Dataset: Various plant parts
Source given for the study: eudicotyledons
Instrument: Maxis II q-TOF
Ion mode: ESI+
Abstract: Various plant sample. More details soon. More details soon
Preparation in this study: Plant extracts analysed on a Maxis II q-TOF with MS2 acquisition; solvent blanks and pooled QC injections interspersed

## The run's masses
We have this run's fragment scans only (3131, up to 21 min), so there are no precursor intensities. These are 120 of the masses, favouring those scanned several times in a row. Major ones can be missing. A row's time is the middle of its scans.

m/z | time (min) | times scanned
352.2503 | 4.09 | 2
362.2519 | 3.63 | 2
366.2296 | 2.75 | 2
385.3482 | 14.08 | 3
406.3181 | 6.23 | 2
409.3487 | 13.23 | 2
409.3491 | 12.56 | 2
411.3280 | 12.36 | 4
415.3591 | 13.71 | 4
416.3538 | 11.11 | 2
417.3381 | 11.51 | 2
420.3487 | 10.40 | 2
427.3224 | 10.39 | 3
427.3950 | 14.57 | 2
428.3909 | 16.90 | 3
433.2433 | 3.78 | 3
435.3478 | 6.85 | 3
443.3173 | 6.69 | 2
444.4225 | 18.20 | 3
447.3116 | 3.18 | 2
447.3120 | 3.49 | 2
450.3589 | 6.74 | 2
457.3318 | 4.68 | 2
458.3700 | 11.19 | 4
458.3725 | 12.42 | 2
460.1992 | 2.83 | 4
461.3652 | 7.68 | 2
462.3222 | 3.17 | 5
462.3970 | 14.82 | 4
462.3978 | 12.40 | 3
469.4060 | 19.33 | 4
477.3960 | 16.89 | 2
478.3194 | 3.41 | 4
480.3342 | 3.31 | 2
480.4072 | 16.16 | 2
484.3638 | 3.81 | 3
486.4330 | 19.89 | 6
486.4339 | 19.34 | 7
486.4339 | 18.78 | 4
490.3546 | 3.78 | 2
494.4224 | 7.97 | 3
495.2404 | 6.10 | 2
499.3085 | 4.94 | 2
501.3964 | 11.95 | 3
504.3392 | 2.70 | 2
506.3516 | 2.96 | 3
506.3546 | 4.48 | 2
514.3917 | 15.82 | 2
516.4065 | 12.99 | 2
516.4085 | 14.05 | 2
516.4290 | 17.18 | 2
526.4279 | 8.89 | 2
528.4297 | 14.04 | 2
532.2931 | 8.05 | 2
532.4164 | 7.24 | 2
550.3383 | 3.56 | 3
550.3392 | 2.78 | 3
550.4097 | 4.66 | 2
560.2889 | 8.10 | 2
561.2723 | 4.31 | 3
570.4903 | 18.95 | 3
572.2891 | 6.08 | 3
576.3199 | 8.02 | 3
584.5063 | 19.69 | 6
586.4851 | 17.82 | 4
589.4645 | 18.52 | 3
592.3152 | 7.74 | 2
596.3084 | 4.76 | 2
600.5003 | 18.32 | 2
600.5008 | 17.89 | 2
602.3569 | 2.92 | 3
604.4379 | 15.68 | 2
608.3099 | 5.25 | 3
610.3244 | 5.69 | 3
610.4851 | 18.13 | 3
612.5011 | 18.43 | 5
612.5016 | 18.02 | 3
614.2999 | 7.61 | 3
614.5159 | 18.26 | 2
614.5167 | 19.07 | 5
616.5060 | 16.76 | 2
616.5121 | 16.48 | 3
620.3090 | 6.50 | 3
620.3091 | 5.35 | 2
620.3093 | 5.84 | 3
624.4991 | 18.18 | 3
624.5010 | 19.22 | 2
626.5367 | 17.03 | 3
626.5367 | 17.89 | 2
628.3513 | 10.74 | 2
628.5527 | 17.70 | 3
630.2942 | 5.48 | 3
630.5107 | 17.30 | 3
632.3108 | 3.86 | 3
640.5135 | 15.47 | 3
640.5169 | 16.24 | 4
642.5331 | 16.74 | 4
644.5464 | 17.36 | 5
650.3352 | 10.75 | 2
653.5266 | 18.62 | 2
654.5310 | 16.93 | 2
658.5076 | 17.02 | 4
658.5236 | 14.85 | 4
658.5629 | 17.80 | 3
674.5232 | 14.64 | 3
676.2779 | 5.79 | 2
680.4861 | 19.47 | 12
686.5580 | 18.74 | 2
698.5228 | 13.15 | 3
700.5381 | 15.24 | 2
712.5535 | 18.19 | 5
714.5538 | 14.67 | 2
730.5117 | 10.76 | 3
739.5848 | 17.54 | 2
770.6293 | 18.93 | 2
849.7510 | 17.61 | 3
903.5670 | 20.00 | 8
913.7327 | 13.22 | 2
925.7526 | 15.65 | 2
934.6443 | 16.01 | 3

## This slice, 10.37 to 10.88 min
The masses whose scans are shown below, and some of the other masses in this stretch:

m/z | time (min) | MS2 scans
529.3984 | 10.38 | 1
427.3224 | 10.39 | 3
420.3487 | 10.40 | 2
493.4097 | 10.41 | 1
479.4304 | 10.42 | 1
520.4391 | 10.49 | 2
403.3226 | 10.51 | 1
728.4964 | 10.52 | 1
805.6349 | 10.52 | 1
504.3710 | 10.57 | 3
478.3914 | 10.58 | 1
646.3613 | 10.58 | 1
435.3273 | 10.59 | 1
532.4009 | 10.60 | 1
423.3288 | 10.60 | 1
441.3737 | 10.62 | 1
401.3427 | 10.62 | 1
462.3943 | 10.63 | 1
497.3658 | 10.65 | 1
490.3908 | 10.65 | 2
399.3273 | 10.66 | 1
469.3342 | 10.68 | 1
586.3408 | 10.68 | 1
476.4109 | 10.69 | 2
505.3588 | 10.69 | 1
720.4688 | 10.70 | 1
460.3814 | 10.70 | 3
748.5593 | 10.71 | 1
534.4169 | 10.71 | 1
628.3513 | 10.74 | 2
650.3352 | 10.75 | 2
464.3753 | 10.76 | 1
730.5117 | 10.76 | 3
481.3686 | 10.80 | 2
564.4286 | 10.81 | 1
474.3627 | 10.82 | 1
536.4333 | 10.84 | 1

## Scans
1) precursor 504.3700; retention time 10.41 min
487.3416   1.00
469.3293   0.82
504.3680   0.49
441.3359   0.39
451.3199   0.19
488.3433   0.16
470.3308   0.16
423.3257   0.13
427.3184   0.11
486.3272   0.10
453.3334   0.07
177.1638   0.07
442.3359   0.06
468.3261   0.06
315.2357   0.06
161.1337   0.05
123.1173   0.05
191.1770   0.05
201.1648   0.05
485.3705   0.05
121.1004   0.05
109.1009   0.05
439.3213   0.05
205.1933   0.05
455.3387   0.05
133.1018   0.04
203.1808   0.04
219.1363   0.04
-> The ion is C30H50NO5+.
Peak formulas, by exact mass: 109.1009: C8H13+; 177.1638: C13H21+; 201.1648: C15H21+; 423.3257: C29H43O2+; 427.3184: C28H43O3+ (C2H7NO2 lost); 439.3213: C29H43O3+; 441.3359: C29H45O3+ (CH5NO2 lost); 451.3199: C30H43O3+ (2 H2O + NH3 lost); 469.3293: C30H45O4+ (H2O + NH3 lost); 487.3416: C30H47O5+ (NH3 lost); 504.3680: precursor

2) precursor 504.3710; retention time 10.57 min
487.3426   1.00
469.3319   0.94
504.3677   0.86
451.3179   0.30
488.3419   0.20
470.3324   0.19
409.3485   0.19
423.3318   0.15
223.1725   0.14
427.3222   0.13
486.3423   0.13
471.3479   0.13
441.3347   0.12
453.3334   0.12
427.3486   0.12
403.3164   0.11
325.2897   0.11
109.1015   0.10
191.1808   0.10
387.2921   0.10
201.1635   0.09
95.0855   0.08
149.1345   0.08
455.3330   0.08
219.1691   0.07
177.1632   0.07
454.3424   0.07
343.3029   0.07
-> C30H50NO5+; most likely C30H46O5 as [M+NH4]+. No structure assigned.
Peak formulas, by exact mass: 95.0855: C7H11+; 109.1015: C8H13+; 177.1632: C13H21+; 201.1635: C15H21+; 325.2897: C24H37+; 409.3485: C29H45O+ (CH5NO4 lost); 423.3318: C25H45NO4+•; 427.3222: C28H43O3+ (C2H7NO2 lost); 441.3347: C29H45O3+ (CH5NO2 lost); 451.3179: C30H43O3+ (2 H2O + NH3 lost); 469.3319: C30H45O4+ (H2O + NH3 lost); 487.3426: C30H47O5+ (NH3 lost); 504.3677: precursor

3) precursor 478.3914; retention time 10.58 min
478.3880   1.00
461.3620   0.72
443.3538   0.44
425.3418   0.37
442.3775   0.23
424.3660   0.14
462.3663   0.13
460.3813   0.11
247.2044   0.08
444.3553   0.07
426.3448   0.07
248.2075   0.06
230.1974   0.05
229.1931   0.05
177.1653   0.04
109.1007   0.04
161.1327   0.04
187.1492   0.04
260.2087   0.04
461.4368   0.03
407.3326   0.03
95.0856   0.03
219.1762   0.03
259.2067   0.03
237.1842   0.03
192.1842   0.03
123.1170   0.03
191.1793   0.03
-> The ion is C29H52NO4+.
Peak formulas, by exact mass: 95.0856: C7H11+; 109.1007: C8H13+; 187.1492: C14H19+; 237.1842: C15H25O2+; 247.2044: C17H27O+; 259.2067: C18H27O+; 407.3326: C29H43O+; 425.3418: C29H45O2+ (2 H2O + NH3 lost); 443.3538: C29H47O3+ (H2O + NH3 lost); 461.3620: C29H49O4+ (NH3 lost); 478.3880: precursor

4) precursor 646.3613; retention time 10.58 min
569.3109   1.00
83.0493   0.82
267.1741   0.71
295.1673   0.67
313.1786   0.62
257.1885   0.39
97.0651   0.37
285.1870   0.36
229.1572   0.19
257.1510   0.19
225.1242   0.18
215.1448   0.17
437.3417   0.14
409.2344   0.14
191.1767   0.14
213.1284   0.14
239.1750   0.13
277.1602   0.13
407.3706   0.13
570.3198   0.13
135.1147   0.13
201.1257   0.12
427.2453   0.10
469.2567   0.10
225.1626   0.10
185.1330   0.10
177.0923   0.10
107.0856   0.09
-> C35H52NO10+; most likely C35H48O10 as [M+NH4]+. No structure assigned. Likely class: Prenol lipids.
Peak formulas, by exact mass: 83.0493: C5H7O+; 97.0651: C6H9O+; 107.0856: C8H11+; 185.1330: C14H17+; 213.1284: C15H17O+; 225.1626: C17H21+; 257.1885: C18H25O+; 267.1741: C19H23O+; 277.1602: C20H21O+; 313.1786: C20H25O3+; 427.2453: C26H35O5+; 437.3417: C30H45O2+; 469.2567: C28H37O6+; 569.3109: C33H45O8+ (C2H7NO2 lost); 570.3198: C33H46O8+•

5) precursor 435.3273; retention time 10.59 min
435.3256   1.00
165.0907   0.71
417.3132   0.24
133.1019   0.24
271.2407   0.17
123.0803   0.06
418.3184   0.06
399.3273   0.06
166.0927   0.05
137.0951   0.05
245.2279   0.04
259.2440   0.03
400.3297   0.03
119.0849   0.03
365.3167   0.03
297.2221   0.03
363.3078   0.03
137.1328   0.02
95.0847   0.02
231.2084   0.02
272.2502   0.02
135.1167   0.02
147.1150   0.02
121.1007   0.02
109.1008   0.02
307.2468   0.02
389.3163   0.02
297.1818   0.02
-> The ion is C30H43O2+. Possibly formed in the source.
Peak formulas, by exact mass: 119.0849: C9H11+; 123.0803: C8H11O+; 137.0951: C9H13O+; 165.0907: C10H13O2+; 271.2407: C20H31+; 297.2221: C21H29O+; 417.3132: C30H41O+ (H2O lost); 435.3256: precursor

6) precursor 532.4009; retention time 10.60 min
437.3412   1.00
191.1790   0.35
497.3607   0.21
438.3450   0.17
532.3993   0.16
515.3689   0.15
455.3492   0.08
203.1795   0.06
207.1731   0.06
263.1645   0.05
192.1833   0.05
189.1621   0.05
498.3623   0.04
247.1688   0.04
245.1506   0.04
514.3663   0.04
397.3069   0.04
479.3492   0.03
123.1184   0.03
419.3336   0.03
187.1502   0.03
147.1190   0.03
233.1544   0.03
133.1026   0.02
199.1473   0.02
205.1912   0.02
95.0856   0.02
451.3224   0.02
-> C32H54NO5+; most likely C32H50O5 as [M+NH4]+. No structure assigned. Likely class: Prenol lipids.
Peak formulas, by exact mass: 207.1731: C14H23O+; 263.1645: C16H23O3+; 437.3412: C30H45O2+; 455.3492: C30H47O3+ (C2H7NO2 lost); 497.3607: C32H49O4+ (H2O + NH3 lost); 532.3993: precursor

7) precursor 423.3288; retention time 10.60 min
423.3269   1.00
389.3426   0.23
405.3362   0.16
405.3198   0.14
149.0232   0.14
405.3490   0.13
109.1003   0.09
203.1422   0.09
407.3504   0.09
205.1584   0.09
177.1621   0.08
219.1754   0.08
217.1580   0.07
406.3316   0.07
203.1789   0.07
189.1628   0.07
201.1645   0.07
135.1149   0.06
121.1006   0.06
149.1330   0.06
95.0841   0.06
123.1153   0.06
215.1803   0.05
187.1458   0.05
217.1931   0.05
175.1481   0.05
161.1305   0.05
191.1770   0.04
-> Ion formula probably C29H43O2+. Possibly formed in the source.

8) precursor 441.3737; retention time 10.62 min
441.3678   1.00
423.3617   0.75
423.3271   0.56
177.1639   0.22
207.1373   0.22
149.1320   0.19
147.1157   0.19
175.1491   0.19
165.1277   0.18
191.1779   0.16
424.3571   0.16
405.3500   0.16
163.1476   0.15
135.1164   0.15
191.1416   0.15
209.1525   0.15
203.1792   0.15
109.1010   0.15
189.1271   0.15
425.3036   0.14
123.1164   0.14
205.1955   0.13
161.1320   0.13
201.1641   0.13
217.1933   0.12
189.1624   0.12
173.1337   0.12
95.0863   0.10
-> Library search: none. No formula scored well. Neutral losses: H2O to 423.3617, 2 H2O to 405.3500. Fragments with one fitting formula: 165.1277 C11H17O+, 109.1010 C8H13+, 95.0863 C7H11+.

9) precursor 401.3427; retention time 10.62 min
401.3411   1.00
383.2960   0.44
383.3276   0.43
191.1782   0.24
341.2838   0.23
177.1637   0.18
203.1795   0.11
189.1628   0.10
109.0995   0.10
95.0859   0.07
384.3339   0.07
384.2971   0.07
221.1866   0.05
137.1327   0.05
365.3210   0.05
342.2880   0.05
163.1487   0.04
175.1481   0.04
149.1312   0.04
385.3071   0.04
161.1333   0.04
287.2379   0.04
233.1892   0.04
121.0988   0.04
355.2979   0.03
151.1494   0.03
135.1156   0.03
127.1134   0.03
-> The ion is C27H45O2+.

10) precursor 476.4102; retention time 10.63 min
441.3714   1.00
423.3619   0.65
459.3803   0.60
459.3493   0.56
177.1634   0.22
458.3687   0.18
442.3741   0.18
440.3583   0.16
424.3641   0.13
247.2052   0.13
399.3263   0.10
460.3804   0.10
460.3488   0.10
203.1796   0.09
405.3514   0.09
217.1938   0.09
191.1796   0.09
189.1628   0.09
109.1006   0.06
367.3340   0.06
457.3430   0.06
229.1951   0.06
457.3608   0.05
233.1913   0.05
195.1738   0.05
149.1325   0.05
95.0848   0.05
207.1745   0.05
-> C30H54NO3+; most likely C30H50O3 as [M+NH4]+. No structure assigned.
Peak formulas, by exact mass: 95.0848: C7H11+; 109.1006: C8H13+; 177.1634: C13H21+; 195.1738: C13H23O+; 207.1745: C14H23O+; 217.1938: C16H25+; 229.1951: C17H25+; 233.1913: C16H25O+; 247.2052: C17H27O+; 367.3340: C27H43+; 399.3263: C27H43O2+; 405.3514: C30H45+; 423.3619: C30H47O+ (2 H2O + NH3 lost); 441.3714: C30H49O2+ (H2O + NH3 lost); 460.3804: C29H50NO3+ (CH4 lost)

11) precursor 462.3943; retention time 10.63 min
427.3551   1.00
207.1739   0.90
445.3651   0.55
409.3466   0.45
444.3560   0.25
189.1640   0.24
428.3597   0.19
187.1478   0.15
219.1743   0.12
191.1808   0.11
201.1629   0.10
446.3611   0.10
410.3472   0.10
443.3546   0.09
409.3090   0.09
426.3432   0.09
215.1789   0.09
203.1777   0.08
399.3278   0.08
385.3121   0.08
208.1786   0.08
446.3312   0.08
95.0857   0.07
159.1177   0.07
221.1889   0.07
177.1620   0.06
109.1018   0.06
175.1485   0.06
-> C29H52NO3+; most likely C29H48O3 as [M+NH4]+. No structure assigned.
Peak formulas, by exact mass: 95.0857: C7H11+; 109.1018: C8H13+; 159.1177: C12H15+; 187.1478: C14H19+; 201.1629: C15H21+; 207.1739: C14H23O+; 215.1789: C16H23+; 219.1743: C15H23O+; 221.1889: C15H25O+; 385.3121: C26H41O2+; 399.3278: C27H43O2+; 409.3466: C29H45O+ (2 H2O + NH3 lost); 427.3551: C29H47O2+ (H2O + NH3 lost); 445.3651: C29H49O3+ (NH3 lost); 446.3611: C28H48NO3+ (CH4 lost)

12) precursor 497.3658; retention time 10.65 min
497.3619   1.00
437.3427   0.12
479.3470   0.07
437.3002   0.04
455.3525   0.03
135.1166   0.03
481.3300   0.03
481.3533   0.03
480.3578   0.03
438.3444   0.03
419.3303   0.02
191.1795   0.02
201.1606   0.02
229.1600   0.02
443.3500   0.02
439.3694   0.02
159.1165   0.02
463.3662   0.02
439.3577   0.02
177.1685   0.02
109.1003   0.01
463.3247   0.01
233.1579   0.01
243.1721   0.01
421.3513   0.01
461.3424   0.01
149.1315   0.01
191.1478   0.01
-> Ion formula probably C32H49O4+.
Peak formulas, by exact mass: 109.1003: C8H13+; 159.1165: C12H15+; 229.1600: C16H21O+; 419.3303: C30H43O+ (C2H6O3 lost); 437.3427: C30H45O2+ (C2H4O2 lost); 439.3577: C30H47O2+ (C2H2O2 lost); 443.3500: C29H47O3+ (C3H2O lost); 455.3525: C30H47O3+ (C2H2O lost); 461.3424: C32H45O2+ (2 H2O lost); 480.3578: C32H48O3+•; 481.3300: C31H45O4+ (CH4 lost); 497.3619: precursor

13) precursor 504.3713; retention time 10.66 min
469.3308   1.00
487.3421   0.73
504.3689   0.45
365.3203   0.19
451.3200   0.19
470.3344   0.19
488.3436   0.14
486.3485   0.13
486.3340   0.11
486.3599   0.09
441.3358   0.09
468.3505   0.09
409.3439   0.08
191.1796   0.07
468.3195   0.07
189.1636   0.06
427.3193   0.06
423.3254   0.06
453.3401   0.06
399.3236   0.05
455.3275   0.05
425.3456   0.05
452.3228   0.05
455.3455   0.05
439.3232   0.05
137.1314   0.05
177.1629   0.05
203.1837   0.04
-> The ion is C30H50NO5+.
Peak formulas, by exact mass: 177.1629: C13H21+; 365.3203: C27H41+; 399.3236: C27H43O2+; 423.3254: C29H43O2+; 427.3193: C28H43O3+ (C2H7NO2 lost); 439.3232: C29H43O3+; 441.3358: C29H45O3+ (CH5NO2 lost); 451.3200: C30H43O3+ (2 H2O + NH3 lost); 469.3308: C30H45O4+ (H2O + NH3 lost); 486.3340: C30H46O5+•; 486.3599: C30H48NO4+ (H2O lost); 487.3421: C30H47O5+ (NH3 lost); 504.3689: precursor

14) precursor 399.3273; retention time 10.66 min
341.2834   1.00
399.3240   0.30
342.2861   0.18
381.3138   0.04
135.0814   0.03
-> The ion is C27H43O2+. Likely class: Steroids and steroid derivatives.
Peak formulas, by exact mass: 341.2834: C24H37O+ (C3H6O lost); 381.3138: C27H41O+ (H2O lost); 399.3240: precursor
Possible structures for C27H44O3 [M+H-H2O]+ (probability): Paricalcitol, CC(C=CC(C)C(C)(C)O)C1CCC2C(=CC=C3CC(O)CC(O)C3)CCCC21C 17%; Secalciferol, C=C1CCC(O)CC1=CC=C1CCCC2(C)C1CCC2C(C)CCC(O)C(C)(C)O 11%; Calcitriol, C=C1C(=CC=C2CCCC3(C)C2CCC3C(C)CCCC(C)(C)O)CC(O)CC1O 8%; other 64%

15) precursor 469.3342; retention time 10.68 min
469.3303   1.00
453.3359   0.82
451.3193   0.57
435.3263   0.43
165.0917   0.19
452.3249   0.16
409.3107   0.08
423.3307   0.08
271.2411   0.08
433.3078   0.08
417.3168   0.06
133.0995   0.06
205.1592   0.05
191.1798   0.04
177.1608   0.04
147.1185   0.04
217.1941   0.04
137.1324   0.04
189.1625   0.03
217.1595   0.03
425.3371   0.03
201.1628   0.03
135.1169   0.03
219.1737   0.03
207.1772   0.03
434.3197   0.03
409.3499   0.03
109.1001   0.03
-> The ion is C30H45O4+.

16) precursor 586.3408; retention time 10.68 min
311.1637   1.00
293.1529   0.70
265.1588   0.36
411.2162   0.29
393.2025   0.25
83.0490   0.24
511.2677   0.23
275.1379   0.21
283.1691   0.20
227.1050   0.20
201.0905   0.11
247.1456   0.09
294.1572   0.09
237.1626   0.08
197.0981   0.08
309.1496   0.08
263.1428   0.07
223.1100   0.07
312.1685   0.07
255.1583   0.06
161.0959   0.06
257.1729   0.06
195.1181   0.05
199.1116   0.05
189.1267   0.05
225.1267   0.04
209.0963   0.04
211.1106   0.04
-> Ion formula probably C33H48NO8+.
Peak formulas, by exact mass: 83.0490: C5H7O+; 161.0959: C11H13O+; 189.1267: C13H17O+; 199.1116: C14H15O+; 201.0905: C13H13O2+; 209.0963: C15H13O+; 211.1106: C15H15O+; 225.1267: C16H17O+; 237.1626: C18H21+; 255.1583: C14H23O4+; 263.1428: C19H19O+; 265.1588: C19H21O+; 283.1691: C19H23O2+; 293.1529: C20H21O2+; 309.1496: C20H21O3+; 311.1637: C20H23O3+; 411.2162: C25H31O5+; 511.2677: C30H39O7+ (C3H9NO lost)

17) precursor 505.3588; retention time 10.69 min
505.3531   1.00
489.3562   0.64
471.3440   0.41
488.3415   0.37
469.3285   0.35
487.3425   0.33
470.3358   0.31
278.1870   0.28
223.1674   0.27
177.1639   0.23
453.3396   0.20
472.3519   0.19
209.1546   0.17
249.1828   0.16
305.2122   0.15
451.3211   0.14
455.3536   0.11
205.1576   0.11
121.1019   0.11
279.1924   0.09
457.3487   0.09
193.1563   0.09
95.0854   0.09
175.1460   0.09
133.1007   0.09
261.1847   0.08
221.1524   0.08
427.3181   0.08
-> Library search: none. No formula scored well. Fragments with one fitting formula: 95.0854 C7H11+.

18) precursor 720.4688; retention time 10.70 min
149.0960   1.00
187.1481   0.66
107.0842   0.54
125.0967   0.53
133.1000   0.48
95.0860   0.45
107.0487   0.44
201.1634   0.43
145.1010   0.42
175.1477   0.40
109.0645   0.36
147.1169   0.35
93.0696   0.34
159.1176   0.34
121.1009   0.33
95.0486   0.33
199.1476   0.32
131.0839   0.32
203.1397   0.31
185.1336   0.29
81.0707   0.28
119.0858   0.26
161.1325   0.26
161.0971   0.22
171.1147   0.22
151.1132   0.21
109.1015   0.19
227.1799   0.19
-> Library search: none. No formula scored well. Fragments with one fitting formula: 159.1176 C12H15+, 147.1169 C11H15+, 145.1010 C11H13+, 125.0967 C8H13O+, 119.0858 C9H11+, 109.1015 C8H13+, 95.0860 C7H11+, 93.0696 C7H9+, 81.0707 C6H9+.

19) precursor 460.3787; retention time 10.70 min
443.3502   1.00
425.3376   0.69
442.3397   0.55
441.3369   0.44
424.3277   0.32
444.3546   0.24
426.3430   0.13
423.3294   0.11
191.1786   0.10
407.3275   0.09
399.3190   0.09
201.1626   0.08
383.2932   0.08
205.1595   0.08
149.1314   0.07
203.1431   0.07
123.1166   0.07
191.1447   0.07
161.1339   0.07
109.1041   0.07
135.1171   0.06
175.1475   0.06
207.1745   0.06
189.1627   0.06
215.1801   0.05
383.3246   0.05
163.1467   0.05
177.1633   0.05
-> Ion formula probably C29H50NO3+. A better scan would help confirm this.

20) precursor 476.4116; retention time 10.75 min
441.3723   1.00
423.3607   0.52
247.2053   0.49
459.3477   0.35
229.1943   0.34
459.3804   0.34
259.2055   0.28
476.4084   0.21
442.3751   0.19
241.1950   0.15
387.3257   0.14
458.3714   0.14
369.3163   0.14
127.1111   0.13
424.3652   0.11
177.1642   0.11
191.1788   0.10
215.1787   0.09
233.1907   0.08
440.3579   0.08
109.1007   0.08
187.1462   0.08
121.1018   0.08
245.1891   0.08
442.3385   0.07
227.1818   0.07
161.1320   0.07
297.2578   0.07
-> C30H54NO3+; most likely C30H50O3 as [M+NH4]+. No structure assigned.
Peak formulas, by exact mass: 109.1007: C8H13+; 127.1111: C8H15O+; 177.1642: C13H21+; 215.1787: C16H23+; 229.1943: C17H25+; 233.1907: C16H25O+; 241.1950: C18H25+; 245.1891: C17H25O+; 247.2053: C17H27O+; 259.2055: C18H27O+; 387.3257: C26H43O2+ (C4H11NO lost); 423.3607: C30H47O+ (2 H2O + NH3 lost); 441.3723: C30H49O2+ (H2O + NH3 lost); 459.3804: C30H51O3+ (NH3 lost); 476.4084: precursor

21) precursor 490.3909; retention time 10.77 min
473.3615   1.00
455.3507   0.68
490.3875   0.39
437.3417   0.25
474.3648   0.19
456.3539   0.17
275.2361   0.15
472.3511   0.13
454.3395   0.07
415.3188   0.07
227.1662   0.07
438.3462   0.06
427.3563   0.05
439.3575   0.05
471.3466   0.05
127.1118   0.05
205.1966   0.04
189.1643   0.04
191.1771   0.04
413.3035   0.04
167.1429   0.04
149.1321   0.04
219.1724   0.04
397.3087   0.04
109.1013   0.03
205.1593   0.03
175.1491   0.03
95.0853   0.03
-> C30H52NO4+; most likely C30H48O4 as [M+NH4]+. No structure assigned.
Peak formulas, by exact mass: 127.1118: C8H15O+; 275.2361: C19H31O+; 415.3188: C27H43O3+ (C3H9NO lost); 427.3563: C29H47O2+ (CH5NO2 lost); 437.3417: C30H45O2+ (2 H2O + NH3 lost); 455.3507: C30H47O3+ (H2O + NH3 lost); 473.3615: C30H49O4+ (NH3 lost); 490.3875: precursor

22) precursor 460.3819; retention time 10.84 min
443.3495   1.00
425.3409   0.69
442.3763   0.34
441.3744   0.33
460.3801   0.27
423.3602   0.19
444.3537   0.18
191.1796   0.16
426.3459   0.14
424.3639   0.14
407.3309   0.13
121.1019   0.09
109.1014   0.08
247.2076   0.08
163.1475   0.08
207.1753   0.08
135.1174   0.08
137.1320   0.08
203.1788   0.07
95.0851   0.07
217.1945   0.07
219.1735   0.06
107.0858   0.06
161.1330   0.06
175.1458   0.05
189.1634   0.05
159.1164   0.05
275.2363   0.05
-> The ion is C29H50NO3+. A better scan would help confirm this.
Peak formulas, by exact mass: 95.0851: C7H11+; 107.0858: C8H11+; 109.1014: C8H13+; 137.1320: C10H17+; 159.1164: C12H15+; 207.1753: C14H23O+; 217.1945: C16H25+; 219.1735: C15H23O+; 275.2363: C19H31O+; 407.3309: C29H43O+ (2 H2O + NH3 lost); 425.3409: C29H45O2+ (H2O + NH3 lost); 443.3495: C29H47O3+ (NH3 lost); 460.3801: precursor

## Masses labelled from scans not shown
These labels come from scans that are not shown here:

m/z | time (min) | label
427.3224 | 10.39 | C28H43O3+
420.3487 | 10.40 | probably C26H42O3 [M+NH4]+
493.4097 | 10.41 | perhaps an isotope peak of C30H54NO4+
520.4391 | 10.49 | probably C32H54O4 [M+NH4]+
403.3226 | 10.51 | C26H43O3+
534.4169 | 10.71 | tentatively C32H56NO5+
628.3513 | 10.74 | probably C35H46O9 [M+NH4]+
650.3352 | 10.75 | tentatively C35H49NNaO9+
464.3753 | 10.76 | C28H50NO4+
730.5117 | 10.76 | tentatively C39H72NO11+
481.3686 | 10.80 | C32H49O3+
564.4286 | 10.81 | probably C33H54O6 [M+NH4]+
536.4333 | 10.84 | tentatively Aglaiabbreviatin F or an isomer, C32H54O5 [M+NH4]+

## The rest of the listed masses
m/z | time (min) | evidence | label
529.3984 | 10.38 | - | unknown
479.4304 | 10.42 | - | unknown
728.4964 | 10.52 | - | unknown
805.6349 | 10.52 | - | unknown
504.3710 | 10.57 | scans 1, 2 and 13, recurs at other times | probably C30H46O5 [M+NH4]+ (perhaps background, or a peak's tail)
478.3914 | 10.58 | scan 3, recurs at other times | C29H52NO4+ (perhaps background, or a peak's tail)
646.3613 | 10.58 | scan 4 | probably C35H48O10 [M+NH4]+
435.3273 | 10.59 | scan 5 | C30H43O2+
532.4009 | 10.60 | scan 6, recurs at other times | probably C32H50O5 [M+NH4]+ (perhaps background, or a peak's tail)
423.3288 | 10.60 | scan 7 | tentatively C29H43O2+
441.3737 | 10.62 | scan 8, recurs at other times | unknown (perhaps background, or a peak's tail)
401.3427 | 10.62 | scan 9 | probably C27H45O2+
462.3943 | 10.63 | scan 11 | probably C29H48O3 [M+NH4]+
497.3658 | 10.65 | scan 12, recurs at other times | tentatively C32H49O4+ (perhaps background, or a peak's tail)
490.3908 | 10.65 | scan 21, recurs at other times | probably C30H48O4 [M+NH4]+ (perhaps background, or a peak's tail)
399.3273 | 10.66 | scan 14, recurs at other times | C27H43O2+ (perhaps background, or a peak's tail)
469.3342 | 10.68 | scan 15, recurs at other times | probably C30H45O4+ (perhaps background, or a peak's tail)
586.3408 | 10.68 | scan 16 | tentatively C33H48NO8+
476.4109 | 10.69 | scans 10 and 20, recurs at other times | probably C30H50O3 [M+NH4]+ (perhaps background, or a peak's tail)
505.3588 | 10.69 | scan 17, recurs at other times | unknown (perhaps background, or a peak's tail)
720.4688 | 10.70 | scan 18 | unknown
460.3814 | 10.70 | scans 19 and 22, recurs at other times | tentatively C29H50NO3+ (perhaps background, or a peak's tail)
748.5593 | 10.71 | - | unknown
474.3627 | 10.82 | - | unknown